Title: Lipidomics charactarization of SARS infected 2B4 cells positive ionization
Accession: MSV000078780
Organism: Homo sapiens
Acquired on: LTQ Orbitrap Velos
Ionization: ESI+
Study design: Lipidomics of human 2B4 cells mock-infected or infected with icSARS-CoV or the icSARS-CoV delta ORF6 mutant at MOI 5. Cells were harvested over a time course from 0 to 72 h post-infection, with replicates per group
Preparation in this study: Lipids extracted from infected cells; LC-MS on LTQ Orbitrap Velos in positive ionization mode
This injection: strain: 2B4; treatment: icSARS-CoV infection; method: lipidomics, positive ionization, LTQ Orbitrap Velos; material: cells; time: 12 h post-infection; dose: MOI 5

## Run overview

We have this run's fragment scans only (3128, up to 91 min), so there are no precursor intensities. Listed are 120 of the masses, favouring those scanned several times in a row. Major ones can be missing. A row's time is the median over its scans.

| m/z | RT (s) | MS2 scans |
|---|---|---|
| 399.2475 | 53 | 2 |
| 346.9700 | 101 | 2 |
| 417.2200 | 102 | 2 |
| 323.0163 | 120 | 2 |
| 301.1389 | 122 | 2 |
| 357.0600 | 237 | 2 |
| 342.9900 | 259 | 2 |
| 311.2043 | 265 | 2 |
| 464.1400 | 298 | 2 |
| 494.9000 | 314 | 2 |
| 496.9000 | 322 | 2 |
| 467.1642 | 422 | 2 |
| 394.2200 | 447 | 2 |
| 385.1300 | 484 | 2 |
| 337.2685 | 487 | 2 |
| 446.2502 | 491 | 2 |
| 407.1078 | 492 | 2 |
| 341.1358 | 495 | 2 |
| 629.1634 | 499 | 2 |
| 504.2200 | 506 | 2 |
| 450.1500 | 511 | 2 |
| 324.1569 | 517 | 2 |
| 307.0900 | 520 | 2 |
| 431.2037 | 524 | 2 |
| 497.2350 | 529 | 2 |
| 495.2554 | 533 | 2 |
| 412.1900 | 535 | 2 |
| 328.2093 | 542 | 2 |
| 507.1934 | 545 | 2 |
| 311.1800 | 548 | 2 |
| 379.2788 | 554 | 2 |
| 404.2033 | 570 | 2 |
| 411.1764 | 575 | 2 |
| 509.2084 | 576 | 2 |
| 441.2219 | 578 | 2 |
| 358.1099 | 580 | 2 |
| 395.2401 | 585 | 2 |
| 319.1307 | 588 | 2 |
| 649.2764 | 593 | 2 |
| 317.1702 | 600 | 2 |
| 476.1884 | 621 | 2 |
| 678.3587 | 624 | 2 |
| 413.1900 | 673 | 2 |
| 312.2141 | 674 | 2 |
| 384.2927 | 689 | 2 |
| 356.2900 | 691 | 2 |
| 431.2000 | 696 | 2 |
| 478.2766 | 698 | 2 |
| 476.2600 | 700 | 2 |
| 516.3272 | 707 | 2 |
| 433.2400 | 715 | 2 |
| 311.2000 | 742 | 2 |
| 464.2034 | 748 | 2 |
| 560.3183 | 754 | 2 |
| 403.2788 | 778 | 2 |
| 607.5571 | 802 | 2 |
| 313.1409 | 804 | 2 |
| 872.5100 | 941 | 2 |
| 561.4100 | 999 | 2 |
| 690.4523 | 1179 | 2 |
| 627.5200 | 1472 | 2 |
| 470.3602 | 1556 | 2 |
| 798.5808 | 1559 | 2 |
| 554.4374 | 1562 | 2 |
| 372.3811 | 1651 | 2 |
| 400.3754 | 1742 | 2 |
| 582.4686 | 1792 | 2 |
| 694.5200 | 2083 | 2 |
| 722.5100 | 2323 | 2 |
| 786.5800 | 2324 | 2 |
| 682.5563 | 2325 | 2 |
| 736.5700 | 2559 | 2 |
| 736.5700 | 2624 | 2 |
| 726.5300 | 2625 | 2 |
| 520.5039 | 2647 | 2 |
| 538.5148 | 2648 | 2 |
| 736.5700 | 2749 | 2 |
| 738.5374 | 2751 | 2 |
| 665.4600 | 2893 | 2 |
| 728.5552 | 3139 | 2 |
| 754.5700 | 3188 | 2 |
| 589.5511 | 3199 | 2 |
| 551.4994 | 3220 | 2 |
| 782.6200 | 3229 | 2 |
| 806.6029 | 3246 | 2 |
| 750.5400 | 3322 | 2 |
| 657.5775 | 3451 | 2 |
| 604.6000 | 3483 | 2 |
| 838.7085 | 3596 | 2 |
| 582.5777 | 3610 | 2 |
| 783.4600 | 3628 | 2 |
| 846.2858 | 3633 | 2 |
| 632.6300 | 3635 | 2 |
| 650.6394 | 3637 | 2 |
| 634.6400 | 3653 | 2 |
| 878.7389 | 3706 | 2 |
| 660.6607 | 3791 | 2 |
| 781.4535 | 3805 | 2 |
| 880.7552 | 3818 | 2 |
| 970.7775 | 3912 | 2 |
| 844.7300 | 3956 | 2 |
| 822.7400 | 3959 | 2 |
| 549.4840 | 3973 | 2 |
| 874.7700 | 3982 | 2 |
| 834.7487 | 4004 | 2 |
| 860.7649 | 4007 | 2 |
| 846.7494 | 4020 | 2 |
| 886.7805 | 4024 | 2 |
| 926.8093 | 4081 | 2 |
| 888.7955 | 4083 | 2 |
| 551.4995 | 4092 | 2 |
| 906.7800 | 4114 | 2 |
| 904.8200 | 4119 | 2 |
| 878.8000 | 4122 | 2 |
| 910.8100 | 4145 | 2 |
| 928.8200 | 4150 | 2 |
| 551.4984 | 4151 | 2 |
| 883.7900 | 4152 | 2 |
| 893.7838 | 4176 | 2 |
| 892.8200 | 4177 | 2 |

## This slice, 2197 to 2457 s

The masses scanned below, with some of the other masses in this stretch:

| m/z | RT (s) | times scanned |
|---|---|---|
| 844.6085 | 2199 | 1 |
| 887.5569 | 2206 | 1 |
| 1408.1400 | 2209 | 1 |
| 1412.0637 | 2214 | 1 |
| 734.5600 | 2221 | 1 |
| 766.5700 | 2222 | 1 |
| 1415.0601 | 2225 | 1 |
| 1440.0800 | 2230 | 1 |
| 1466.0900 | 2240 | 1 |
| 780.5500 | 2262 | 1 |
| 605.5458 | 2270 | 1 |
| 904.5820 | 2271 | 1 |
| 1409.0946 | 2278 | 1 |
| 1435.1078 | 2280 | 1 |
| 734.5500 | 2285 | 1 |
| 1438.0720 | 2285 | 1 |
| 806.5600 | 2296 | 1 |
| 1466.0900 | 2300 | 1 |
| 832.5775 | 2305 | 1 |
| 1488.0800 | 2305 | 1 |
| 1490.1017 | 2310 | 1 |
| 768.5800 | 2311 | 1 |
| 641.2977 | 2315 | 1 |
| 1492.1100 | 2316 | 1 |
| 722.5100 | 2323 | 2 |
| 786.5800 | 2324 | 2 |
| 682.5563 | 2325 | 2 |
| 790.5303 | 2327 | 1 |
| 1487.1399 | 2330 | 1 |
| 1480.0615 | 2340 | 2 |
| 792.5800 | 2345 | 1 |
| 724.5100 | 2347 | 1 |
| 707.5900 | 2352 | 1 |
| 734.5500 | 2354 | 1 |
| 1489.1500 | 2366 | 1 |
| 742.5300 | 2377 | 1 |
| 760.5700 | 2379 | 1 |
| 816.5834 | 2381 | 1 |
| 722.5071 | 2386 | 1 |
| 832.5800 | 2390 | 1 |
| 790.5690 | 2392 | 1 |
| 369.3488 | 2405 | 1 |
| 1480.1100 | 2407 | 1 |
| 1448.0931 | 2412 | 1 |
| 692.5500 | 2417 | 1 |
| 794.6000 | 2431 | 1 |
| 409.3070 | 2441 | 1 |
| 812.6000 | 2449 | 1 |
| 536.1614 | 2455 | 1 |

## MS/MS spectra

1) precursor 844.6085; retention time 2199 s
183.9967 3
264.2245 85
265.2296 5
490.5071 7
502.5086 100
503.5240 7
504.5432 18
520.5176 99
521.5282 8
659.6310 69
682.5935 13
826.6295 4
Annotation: Probably Hex2Cer 34:1;O2, C46H87NO13, as [M+H-H2O]+. A better scan would help confirm this.
Peak assignments: m/z 659.6310 C44H83O3+; m/z 682.5935 C41H80NO6+

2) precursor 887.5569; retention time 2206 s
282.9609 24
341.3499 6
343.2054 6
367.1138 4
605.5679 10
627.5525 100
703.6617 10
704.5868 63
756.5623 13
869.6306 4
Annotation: A weak lead: PI 38:4, C47H83O13P, [M+H]+. A better scan would help confirm this.
Peak assignments: m/z 627.5525 C38H75O6+; m/z 756.5623 C43H81O8P+•

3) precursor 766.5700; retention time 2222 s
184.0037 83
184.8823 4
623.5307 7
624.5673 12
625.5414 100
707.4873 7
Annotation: Ion formula probably C44H81NO7P+. A better scan would help confirm this.
Peak assignments: m/z 624.5673 C42H74NO2+

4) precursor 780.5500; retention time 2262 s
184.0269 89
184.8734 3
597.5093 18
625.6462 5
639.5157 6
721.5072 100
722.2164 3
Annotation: Ion formula probably C44H79NO8P+. A better scan would help confirm this.
Peak assignments: m/z 184.0269 C8H9O3P+•; m/z 597.5093 C39H67NO3+•

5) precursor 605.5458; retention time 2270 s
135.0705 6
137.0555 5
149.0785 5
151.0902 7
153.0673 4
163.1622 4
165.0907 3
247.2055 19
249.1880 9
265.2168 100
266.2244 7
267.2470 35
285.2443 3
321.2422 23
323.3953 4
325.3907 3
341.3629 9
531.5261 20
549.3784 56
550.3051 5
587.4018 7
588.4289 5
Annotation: The ion is C39H73O4+. A better scan would help confirm this.

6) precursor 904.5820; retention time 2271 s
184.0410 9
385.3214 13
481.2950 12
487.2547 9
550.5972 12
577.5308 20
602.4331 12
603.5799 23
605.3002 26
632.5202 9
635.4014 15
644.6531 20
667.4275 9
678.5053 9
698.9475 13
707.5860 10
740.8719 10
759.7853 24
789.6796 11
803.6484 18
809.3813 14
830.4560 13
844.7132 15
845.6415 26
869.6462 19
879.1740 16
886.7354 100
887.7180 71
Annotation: Ion formula probably C47H87NO13P+. A better scan would help confirm this. Much of the strong signal is not assigned to this ion.

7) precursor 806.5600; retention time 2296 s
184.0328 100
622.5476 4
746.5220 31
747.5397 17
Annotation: Ion formula probably C46H81NO8P+. A better scan would help confirm this.

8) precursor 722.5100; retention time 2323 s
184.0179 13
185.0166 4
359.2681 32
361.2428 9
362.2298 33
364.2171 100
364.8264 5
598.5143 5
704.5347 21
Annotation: The ion is C41H73NO7P+. A better scan would help confirm this.
Peak assignments: m/z 359.2681 C20H40O3P+; m/z 362.2298 C21H32NO4+; m/z 598.5143 C39H68NO3+

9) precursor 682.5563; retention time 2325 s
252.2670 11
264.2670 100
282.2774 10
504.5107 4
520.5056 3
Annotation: Probably HexCer 34:1;O2, C40H77NO8, as [M+H-H2O]+.
Peak assignments: m/z 252.2670 C17H34N+; m/z 264.2670 C18H34N+; m/z 282.2774 C18H36NO+; m/z 504.5107 C34H66NO+

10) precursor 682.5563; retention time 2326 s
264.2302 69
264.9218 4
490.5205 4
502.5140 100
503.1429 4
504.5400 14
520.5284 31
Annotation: Likely inorganic or metal-containing ion.

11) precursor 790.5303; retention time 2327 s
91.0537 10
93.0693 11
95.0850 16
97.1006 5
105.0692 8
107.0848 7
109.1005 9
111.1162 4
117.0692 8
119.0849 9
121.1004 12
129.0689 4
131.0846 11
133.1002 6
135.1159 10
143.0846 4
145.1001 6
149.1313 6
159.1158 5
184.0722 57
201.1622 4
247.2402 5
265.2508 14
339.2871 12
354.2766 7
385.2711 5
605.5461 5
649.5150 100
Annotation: The ion is C45H77NO8P+.
Peak assignments: m/z 91.0537 C7H7+; m/z 93.0693 C7H9+; m/z 95.0850 C7H11+; m/z 97.1006 C7H13+; m/z 105.0692 C8H9+; m/z 107.0848 C8H11+; m/z 109.1005 C8H13+; m/z 117.0692 C9H9+; m/z 119.0849 C9H11+; m/z 121.1004 C9H13+; m/z 129.0689 C10H9+; m/z 131.0846 C10H11+; m/z 133.1002 C10H13+; m/z 135.1159 C10H15+; m/z 145.1001 C11H13+; m/z 149.1313 C11H17+; m/z 159.1158 C12H15+; m/z 184.0722 C5H15NO4P+; m/z 247.2402 C18H31+; m/z 265.2508 C18H33O+; m/z 339.2871 C21H39O3+; m/z 354.2766 C24H36NO+; m/z 385.2711 C25H37O3+; m/z 605.5461 C39H73O4+; m/z 649.5150 C43H69O4+

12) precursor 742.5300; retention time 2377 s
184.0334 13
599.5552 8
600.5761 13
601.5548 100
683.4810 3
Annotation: Ion formula probably C39H78NNaO8P+. A better scan would help confirm this.

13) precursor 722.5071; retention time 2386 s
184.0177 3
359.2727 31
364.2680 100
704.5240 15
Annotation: Ion formula probably C41H73NO7P+.

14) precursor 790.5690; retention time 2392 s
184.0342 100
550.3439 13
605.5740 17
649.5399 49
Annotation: Ion formula probably C46H81NO7P+. A better scan would help confirm this. Much of the strong signal is not assigned to this ion.

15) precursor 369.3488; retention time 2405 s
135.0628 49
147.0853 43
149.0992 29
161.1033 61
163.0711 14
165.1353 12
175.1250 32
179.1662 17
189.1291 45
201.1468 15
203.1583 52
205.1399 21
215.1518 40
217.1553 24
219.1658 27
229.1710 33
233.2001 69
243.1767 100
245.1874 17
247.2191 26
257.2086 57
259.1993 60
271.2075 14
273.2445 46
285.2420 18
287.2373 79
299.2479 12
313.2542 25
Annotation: Ion formula probably C27H45+. A better scan would help confirm this. Much of the strong signal is not assigned to this ion.

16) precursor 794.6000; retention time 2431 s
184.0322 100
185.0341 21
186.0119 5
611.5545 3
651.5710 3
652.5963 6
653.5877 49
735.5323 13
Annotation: The ion is C46H85NO7P+. A better scan would help confirm this.

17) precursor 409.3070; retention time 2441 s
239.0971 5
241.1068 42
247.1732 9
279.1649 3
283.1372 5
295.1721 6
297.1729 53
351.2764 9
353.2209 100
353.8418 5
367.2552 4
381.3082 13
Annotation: Ion formula probably C28H41O2+. A better scan would help confirm this. Much of the strong signal is not assigned to this ion.

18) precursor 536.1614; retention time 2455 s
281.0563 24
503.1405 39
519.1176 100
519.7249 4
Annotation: Likely siloxane background ion. A better scan would help confirm this.

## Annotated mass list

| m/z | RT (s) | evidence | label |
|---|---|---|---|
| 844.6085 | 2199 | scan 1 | likely Hex2Cer 34:1;O2, C46H87NO13 [M+H-H2O]+ |
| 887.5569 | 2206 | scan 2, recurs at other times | tentatively PI 38:4, C47H83O13P [M+H]+ (perhaps background, or a peak's tail) |
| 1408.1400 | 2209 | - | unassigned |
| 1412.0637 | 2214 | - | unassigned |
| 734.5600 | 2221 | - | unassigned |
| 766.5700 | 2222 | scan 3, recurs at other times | tentatively C44H81NO7P+ (perhaps background, or a peak's tail) |
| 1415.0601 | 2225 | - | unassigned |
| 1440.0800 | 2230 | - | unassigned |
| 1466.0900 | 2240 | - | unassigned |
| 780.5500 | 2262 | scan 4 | tentatively C44H79NO8P+ |
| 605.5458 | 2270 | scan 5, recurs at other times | probably C39H73O4+ (perhaps background, or a peak's tail) |
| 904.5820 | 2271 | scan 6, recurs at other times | tentatively C47H87NO13P+ (the spectrum may be mixed) (perhaps background, or a peak's tail) |
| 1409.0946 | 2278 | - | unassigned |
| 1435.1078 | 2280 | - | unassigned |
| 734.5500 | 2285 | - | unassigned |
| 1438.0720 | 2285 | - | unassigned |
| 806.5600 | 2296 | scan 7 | tentatively C46H81NO8P+ |
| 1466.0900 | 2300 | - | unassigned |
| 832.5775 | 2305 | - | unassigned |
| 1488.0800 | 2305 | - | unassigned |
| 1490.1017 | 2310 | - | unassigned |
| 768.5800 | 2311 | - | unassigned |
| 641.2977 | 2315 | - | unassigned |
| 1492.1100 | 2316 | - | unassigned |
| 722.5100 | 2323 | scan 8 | probably C41H73NO7P+ |
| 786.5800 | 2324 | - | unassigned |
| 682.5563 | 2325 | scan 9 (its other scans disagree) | likely HexCer 34:1;O2, C40H77NO8 [M+H-H2O]+ |
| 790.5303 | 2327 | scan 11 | C45H77NO8P+ |
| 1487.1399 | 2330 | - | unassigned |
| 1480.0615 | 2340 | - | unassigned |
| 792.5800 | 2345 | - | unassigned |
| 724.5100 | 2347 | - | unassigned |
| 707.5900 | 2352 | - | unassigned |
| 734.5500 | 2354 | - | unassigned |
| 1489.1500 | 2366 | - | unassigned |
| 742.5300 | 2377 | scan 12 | tentatively C39H78NNaO8P+ |
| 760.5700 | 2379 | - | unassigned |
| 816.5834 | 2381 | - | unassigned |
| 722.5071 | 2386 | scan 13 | tentatively C41H73NO7P+ |
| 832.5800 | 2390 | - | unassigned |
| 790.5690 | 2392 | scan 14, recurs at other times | tentatively C46H81NO7P+ (the spectrum may be mixed) (perhaps background, or a peak's tail) |
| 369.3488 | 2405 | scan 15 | tentatively C27H45+ (the spectrum may be mixed) |
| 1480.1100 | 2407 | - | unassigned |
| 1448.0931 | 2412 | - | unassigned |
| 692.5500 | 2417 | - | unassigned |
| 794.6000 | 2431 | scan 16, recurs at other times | probably C46H85NO7P+ (perhaps background, or a peak's tail) |
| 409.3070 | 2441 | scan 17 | tentatively C28H41O2+ (the spectrum may be mixed) |
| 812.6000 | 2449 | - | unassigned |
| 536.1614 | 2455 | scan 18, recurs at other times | probably a siloxane background ion (perhaps background, or a peak's tail) |